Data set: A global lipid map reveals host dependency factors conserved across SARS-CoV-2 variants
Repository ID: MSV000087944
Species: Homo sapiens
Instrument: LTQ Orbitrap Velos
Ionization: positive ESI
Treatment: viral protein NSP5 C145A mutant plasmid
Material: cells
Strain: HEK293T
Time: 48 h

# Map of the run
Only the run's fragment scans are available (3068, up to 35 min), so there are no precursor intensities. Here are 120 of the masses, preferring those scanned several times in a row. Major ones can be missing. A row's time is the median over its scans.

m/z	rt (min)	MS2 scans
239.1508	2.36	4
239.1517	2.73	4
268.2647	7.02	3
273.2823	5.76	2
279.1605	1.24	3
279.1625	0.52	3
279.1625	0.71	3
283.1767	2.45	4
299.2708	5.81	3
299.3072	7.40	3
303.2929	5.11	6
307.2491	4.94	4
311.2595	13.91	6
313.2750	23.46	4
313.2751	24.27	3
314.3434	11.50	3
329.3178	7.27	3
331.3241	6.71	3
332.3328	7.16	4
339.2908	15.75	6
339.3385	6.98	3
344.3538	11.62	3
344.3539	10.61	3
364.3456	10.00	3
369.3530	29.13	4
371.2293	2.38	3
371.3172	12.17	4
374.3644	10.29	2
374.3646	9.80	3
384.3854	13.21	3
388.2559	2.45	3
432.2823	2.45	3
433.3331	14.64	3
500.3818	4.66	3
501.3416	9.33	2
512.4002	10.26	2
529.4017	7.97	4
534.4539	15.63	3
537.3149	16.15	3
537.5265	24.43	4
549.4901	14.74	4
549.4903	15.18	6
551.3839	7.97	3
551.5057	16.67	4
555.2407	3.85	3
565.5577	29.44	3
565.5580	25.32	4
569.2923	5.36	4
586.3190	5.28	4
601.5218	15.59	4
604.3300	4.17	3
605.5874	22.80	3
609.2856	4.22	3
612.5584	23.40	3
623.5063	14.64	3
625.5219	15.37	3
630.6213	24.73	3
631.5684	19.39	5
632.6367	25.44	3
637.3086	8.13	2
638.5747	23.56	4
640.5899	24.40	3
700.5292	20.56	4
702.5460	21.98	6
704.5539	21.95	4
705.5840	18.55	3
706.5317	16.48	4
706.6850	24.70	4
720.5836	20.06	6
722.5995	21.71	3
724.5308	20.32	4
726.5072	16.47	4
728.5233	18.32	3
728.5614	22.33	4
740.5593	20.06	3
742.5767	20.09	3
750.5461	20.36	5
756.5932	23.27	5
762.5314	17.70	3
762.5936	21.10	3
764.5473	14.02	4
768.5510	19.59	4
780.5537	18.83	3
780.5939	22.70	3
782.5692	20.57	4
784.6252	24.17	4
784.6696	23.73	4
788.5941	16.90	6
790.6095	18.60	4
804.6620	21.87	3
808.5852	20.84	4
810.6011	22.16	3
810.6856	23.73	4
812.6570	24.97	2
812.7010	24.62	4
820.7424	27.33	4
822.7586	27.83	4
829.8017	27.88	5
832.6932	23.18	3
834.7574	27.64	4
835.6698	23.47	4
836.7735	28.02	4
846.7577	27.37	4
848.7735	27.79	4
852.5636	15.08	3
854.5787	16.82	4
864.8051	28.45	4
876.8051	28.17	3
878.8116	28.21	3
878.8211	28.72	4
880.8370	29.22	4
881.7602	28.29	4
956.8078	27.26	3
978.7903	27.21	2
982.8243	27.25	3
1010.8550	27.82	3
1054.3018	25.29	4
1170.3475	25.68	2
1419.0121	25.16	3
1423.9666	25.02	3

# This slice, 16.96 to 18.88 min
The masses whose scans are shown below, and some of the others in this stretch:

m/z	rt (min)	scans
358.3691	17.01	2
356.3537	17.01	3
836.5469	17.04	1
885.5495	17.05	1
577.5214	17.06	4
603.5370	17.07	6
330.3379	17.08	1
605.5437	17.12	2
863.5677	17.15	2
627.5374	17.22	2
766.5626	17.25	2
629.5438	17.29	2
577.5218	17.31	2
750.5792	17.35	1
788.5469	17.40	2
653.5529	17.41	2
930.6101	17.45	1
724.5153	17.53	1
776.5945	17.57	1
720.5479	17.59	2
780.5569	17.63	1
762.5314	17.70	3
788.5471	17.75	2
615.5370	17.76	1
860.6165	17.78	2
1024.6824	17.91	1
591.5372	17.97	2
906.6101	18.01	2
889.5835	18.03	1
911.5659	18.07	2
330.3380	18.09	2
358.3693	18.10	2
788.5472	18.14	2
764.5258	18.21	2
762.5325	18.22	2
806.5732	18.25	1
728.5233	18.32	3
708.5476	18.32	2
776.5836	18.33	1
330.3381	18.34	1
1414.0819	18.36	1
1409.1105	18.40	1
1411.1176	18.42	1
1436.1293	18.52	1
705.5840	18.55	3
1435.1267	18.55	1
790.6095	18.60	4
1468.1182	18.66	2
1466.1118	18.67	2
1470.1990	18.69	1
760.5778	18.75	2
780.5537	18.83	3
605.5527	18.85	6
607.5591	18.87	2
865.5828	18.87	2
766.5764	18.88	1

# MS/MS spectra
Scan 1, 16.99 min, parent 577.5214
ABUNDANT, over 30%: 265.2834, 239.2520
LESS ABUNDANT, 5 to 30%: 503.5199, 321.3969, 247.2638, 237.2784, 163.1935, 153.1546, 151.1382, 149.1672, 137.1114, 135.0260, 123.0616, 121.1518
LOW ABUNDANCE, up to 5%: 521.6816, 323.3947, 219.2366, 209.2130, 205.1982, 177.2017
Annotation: Tentative composition C37H69O4+. A better scan would help confirm this. Some main peaks are unassigned, so the spectrum may be mixed.

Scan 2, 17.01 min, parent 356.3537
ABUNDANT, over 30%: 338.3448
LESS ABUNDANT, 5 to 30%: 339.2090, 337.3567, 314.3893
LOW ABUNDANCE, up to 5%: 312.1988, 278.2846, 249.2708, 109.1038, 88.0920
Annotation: Composition C22H46NO2+; not identified further.

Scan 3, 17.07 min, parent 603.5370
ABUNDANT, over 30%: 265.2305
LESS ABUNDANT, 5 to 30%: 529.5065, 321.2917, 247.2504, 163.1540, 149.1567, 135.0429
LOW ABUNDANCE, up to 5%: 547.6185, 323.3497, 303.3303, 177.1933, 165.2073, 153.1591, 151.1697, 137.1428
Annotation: Tentative composition C39H71O4+. A better scan would help confirm this. Some main peaks are unassigned, so the spectrum may be mixed.

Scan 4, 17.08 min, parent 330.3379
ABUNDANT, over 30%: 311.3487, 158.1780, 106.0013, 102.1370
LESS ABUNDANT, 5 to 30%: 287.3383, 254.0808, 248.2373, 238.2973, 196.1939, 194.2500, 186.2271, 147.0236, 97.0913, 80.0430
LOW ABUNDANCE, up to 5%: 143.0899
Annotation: Tentative composition C20H44NO2+. Some main peaks are unassigned, so the spectrum may be mixed.

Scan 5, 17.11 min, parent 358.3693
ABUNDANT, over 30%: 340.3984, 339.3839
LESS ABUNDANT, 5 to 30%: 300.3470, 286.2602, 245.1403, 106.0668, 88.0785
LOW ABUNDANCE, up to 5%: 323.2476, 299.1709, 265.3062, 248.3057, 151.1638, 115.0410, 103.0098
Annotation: Tentative composition C22H48NO2+.

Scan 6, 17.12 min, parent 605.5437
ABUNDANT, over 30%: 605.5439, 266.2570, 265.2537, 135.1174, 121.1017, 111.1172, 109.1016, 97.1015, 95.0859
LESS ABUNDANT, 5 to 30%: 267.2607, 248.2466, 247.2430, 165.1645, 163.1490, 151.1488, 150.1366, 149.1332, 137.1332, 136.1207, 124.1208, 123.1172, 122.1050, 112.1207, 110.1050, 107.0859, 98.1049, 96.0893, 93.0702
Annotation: Tentative composition C39H71O4+. What was isolated is the M+2 isotope of that ion.

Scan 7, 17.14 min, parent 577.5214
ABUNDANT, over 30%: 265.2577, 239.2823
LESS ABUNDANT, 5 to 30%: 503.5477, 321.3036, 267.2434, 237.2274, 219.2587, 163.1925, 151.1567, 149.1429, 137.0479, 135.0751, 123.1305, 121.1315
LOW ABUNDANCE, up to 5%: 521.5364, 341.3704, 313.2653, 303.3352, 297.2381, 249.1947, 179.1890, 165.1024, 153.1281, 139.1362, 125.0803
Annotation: Tentative composition C37H69O4+. A better scan would help confirm this. Some main peaks are unassigned, so the spectrum may be mixed.

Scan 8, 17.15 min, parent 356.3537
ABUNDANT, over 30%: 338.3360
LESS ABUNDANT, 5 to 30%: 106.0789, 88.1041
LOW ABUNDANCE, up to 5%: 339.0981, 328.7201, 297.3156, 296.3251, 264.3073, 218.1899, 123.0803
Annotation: Tentative composition C22H46NO2+. Some main peaks are unassigned, so the spectrum may be mixed.

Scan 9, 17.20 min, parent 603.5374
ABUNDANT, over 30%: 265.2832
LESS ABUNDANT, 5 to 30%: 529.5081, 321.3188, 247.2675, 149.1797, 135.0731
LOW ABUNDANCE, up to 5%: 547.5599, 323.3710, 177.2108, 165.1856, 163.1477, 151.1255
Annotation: Tentative composition C39H71O4+. A better scan would help confirm this. Some main peaks are unassigned, so the spectrum may be mixed.

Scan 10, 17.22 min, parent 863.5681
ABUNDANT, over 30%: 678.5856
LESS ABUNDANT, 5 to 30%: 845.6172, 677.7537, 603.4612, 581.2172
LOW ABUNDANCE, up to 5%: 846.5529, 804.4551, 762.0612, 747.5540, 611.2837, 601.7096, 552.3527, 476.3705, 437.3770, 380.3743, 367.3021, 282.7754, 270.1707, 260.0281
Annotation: Tentative composition C50H80NaO10+.

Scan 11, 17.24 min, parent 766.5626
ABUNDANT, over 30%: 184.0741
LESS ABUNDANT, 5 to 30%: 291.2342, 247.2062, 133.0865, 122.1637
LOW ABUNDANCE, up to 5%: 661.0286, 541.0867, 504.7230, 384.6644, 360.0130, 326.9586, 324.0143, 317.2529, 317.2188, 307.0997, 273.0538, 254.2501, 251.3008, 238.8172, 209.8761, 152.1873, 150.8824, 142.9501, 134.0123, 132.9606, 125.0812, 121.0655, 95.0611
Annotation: Tentative composition C40H81NO10P+. A better scan would help confirm this.
Peak formulas, by exact mass:
  121.0655: C8H9O+
  184.0741: C5H15NO4P+
  247.2062: C17H27O+
  273.0538: C11H14O6P+
  291.2342: C19H31O2+

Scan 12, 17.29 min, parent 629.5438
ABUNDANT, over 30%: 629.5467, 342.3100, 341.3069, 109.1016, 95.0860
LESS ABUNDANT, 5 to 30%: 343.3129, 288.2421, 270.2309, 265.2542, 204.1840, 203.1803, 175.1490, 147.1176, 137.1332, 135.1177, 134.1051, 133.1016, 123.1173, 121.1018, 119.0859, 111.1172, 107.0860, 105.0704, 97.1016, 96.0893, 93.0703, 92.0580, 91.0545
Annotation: Tentative composition C41H71O4+.

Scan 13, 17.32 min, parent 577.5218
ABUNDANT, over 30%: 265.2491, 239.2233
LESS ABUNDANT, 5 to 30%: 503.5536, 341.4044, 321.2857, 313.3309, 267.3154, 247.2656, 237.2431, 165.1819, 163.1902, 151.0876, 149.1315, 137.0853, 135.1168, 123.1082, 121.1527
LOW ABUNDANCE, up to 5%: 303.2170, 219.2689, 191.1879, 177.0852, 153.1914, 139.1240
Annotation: Tentative composition C37H69O4+. A better scan would help confirm this. Some main peaks are unassigned, so the spectrum may be mixed.

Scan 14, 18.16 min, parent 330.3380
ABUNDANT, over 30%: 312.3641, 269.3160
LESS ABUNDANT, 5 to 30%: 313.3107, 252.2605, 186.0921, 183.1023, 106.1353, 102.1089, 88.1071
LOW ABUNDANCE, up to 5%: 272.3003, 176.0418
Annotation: Composition C20H44NO2+; not identified further. Some main peaks are unassigned, so the spectrum may be mixed.

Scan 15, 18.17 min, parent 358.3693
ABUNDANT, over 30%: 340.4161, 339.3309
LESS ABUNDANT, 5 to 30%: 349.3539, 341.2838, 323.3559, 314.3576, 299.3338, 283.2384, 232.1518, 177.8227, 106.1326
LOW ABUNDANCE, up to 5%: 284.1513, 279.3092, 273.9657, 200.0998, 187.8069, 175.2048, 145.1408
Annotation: Composition C22H48NO2+; not identified further.

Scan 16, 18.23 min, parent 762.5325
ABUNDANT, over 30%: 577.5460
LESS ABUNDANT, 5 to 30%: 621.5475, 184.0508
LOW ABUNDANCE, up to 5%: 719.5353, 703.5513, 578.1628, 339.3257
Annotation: C40H77NO10P+; most likely C40H76NO10P as [M+H]+. No structure assigned. A better scan would help confirm this.
Peak formulas, by exact mass:
  621.5475: C39H73O5+ (CH4NO5P lost)

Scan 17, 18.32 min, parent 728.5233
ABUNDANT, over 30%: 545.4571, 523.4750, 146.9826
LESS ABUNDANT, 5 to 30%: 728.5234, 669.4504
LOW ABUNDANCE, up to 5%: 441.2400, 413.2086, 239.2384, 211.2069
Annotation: C38H76NNaO8P+; most likely C38H76NO8P as [M+Na]+. No structure assigned. Likely class: Glycerophospholipids.
Peak formulas, by exact mass:
  146.9826: C2H5NaO4P+
  523.4750: C33H63O4+
  545.4571: C33H62NaO4+ (C5H14NO4P lost)
  669.4504: C35H67NaO8P+ (C3H9N lost)
  728.5234: C38H76NNaO8P+ precursor

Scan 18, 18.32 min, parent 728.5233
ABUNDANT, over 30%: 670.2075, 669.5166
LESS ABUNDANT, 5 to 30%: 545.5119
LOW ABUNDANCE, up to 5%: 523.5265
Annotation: Composition C38H76NNaO8P+; not identified further. A better scan would help confirm this.

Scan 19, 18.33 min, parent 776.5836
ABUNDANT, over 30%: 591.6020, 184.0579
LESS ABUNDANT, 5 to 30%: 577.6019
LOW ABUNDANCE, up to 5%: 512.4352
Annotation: Tentative composition C42H83NO9P+. A better scan would help confirm this.

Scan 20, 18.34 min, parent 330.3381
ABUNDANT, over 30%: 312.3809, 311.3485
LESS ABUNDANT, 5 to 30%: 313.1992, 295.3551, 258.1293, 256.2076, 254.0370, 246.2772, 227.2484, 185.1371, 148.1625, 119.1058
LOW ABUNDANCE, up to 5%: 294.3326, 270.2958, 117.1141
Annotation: Tentative composition C20H44NO2+. Some main peaks are unassigned, so the spectrum may be mixed.

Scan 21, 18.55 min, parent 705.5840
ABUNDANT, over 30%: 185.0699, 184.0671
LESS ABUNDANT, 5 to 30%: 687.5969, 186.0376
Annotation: Tentative composition C47H77O4+. A better scan would help confirm this. Some main peaks are unassigned, so the spectrum may be mixed.

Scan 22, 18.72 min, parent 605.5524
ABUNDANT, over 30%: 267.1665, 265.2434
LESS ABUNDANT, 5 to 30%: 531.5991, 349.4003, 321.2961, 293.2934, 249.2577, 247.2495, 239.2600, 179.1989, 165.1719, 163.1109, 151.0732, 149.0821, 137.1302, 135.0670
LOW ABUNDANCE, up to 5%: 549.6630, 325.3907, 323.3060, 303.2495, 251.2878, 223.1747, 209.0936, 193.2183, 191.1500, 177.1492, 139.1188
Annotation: Tentative composition C39H73O4+. Some main peaks are unassigned, so the spectrum may be mixed.

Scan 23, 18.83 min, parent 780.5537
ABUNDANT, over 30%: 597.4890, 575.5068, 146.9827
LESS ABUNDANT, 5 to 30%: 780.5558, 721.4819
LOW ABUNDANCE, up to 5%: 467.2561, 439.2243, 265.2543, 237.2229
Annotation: C42H80NNaO8P+; most likely C42H80NO8P as [M+Na]+. No structure assigned. Likely class: Glycerophospholipids.
Peak formulas, by exact mass:
  146.9827: C2H5NaO4P+
  575.5068: C37H67O4+
  721.4819: C39H71NaO8P+ (C3H9N lost)
  780.5558: C42H80NNaO8P+ precursor

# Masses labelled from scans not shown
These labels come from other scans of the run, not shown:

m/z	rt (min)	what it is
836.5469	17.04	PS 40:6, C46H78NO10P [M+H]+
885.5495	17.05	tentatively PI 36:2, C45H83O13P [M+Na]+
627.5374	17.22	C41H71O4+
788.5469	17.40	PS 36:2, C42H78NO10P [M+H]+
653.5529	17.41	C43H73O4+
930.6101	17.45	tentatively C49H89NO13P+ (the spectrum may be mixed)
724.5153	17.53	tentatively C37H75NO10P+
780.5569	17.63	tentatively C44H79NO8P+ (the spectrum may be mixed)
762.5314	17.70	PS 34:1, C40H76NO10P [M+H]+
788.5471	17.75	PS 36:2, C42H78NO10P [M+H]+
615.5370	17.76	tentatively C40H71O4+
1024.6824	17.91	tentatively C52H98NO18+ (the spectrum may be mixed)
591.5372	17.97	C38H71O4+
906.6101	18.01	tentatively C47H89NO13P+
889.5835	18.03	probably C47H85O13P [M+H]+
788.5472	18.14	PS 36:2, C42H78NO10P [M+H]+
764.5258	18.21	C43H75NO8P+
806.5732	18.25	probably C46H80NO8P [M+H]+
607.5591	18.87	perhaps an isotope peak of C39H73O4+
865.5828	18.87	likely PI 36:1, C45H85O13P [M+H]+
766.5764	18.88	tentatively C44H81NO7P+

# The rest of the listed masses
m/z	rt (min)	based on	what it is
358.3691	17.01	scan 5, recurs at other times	tentatively C22H48NO2+ (perhaps background, or a peak's tail)
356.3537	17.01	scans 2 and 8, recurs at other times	probably C22H46NO2+ (perhaps background, or a peak's tail)
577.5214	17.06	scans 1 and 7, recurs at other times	tentatively C37H69O4+ (the spectrum may be mixed) (perhaps background, or a peak's tail)
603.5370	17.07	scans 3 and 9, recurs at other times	tentatively C39H71O4+ (the spectrum may be mixed) (perhaps background, or a peak's tail)
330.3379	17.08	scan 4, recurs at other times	tentatively C20H44NO2+ (the spectrum may be mixed) (perhaps background, or a peak's tail)
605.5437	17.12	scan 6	perhaps an isotope peak of C39H71O4+
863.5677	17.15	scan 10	tentatively C50H80NaO10+
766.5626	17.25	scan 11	tentatively C40H81NO10P+
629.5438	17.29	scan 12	perhaps an isotope peak of C41H71O4+
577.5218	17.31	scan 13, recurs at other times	tentatively C37H69O4+ (the spectrum may be mixed) (perhaps background, or a peak's tail)
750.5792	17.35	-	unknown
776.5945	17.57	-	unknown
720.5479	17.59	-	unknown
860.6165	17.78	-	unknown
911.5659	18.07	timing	probably [M+Na]+ of the molecule that gives 889.5835 (C47H85O13P)
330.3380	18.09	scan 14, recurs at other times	probably C20H44NO2+ (the spectrum may be mixed) (perhaps background, or a peak's tail)
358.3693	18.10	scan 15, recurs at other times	probably C22H48NO2+ (perhaps background, or a peak's tail)
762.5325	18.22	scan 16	probably C40H76NO10P [M+H]+
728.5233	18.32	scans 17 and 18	probably C38H76NO8P [M+Na]+
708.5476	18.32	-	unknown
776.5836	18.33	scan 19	tentatively C42H83NO9P+
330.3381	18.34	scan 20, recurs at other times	tentatively C20H44NO2+ (the spectrum may be mixed) (perhaps background, or a peak's tail)
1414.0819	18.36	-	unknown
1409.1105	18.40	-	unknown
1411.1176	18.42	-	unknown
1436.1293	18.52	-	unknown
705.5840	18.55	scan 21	tentatively C47H77O4+ (the spectrum may be mixed)
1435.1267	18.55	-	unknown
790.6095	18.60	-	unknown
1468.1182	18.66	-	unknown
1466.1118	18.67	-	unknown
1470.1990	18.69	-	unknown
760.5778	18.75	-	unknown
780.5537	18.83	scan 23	probably C42H80NO8P [M+Na]+
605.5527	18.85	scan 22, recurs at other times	tentatively C39H73O4+ (the spectrum may be mixed) (perhaps background, or a peak's tail)

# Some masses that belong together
- At 18.03 min, 2 masses probably come from one molecule, C47H85O13P: 889.5835 [M+H]+ and 911.5659 [M+Na]+.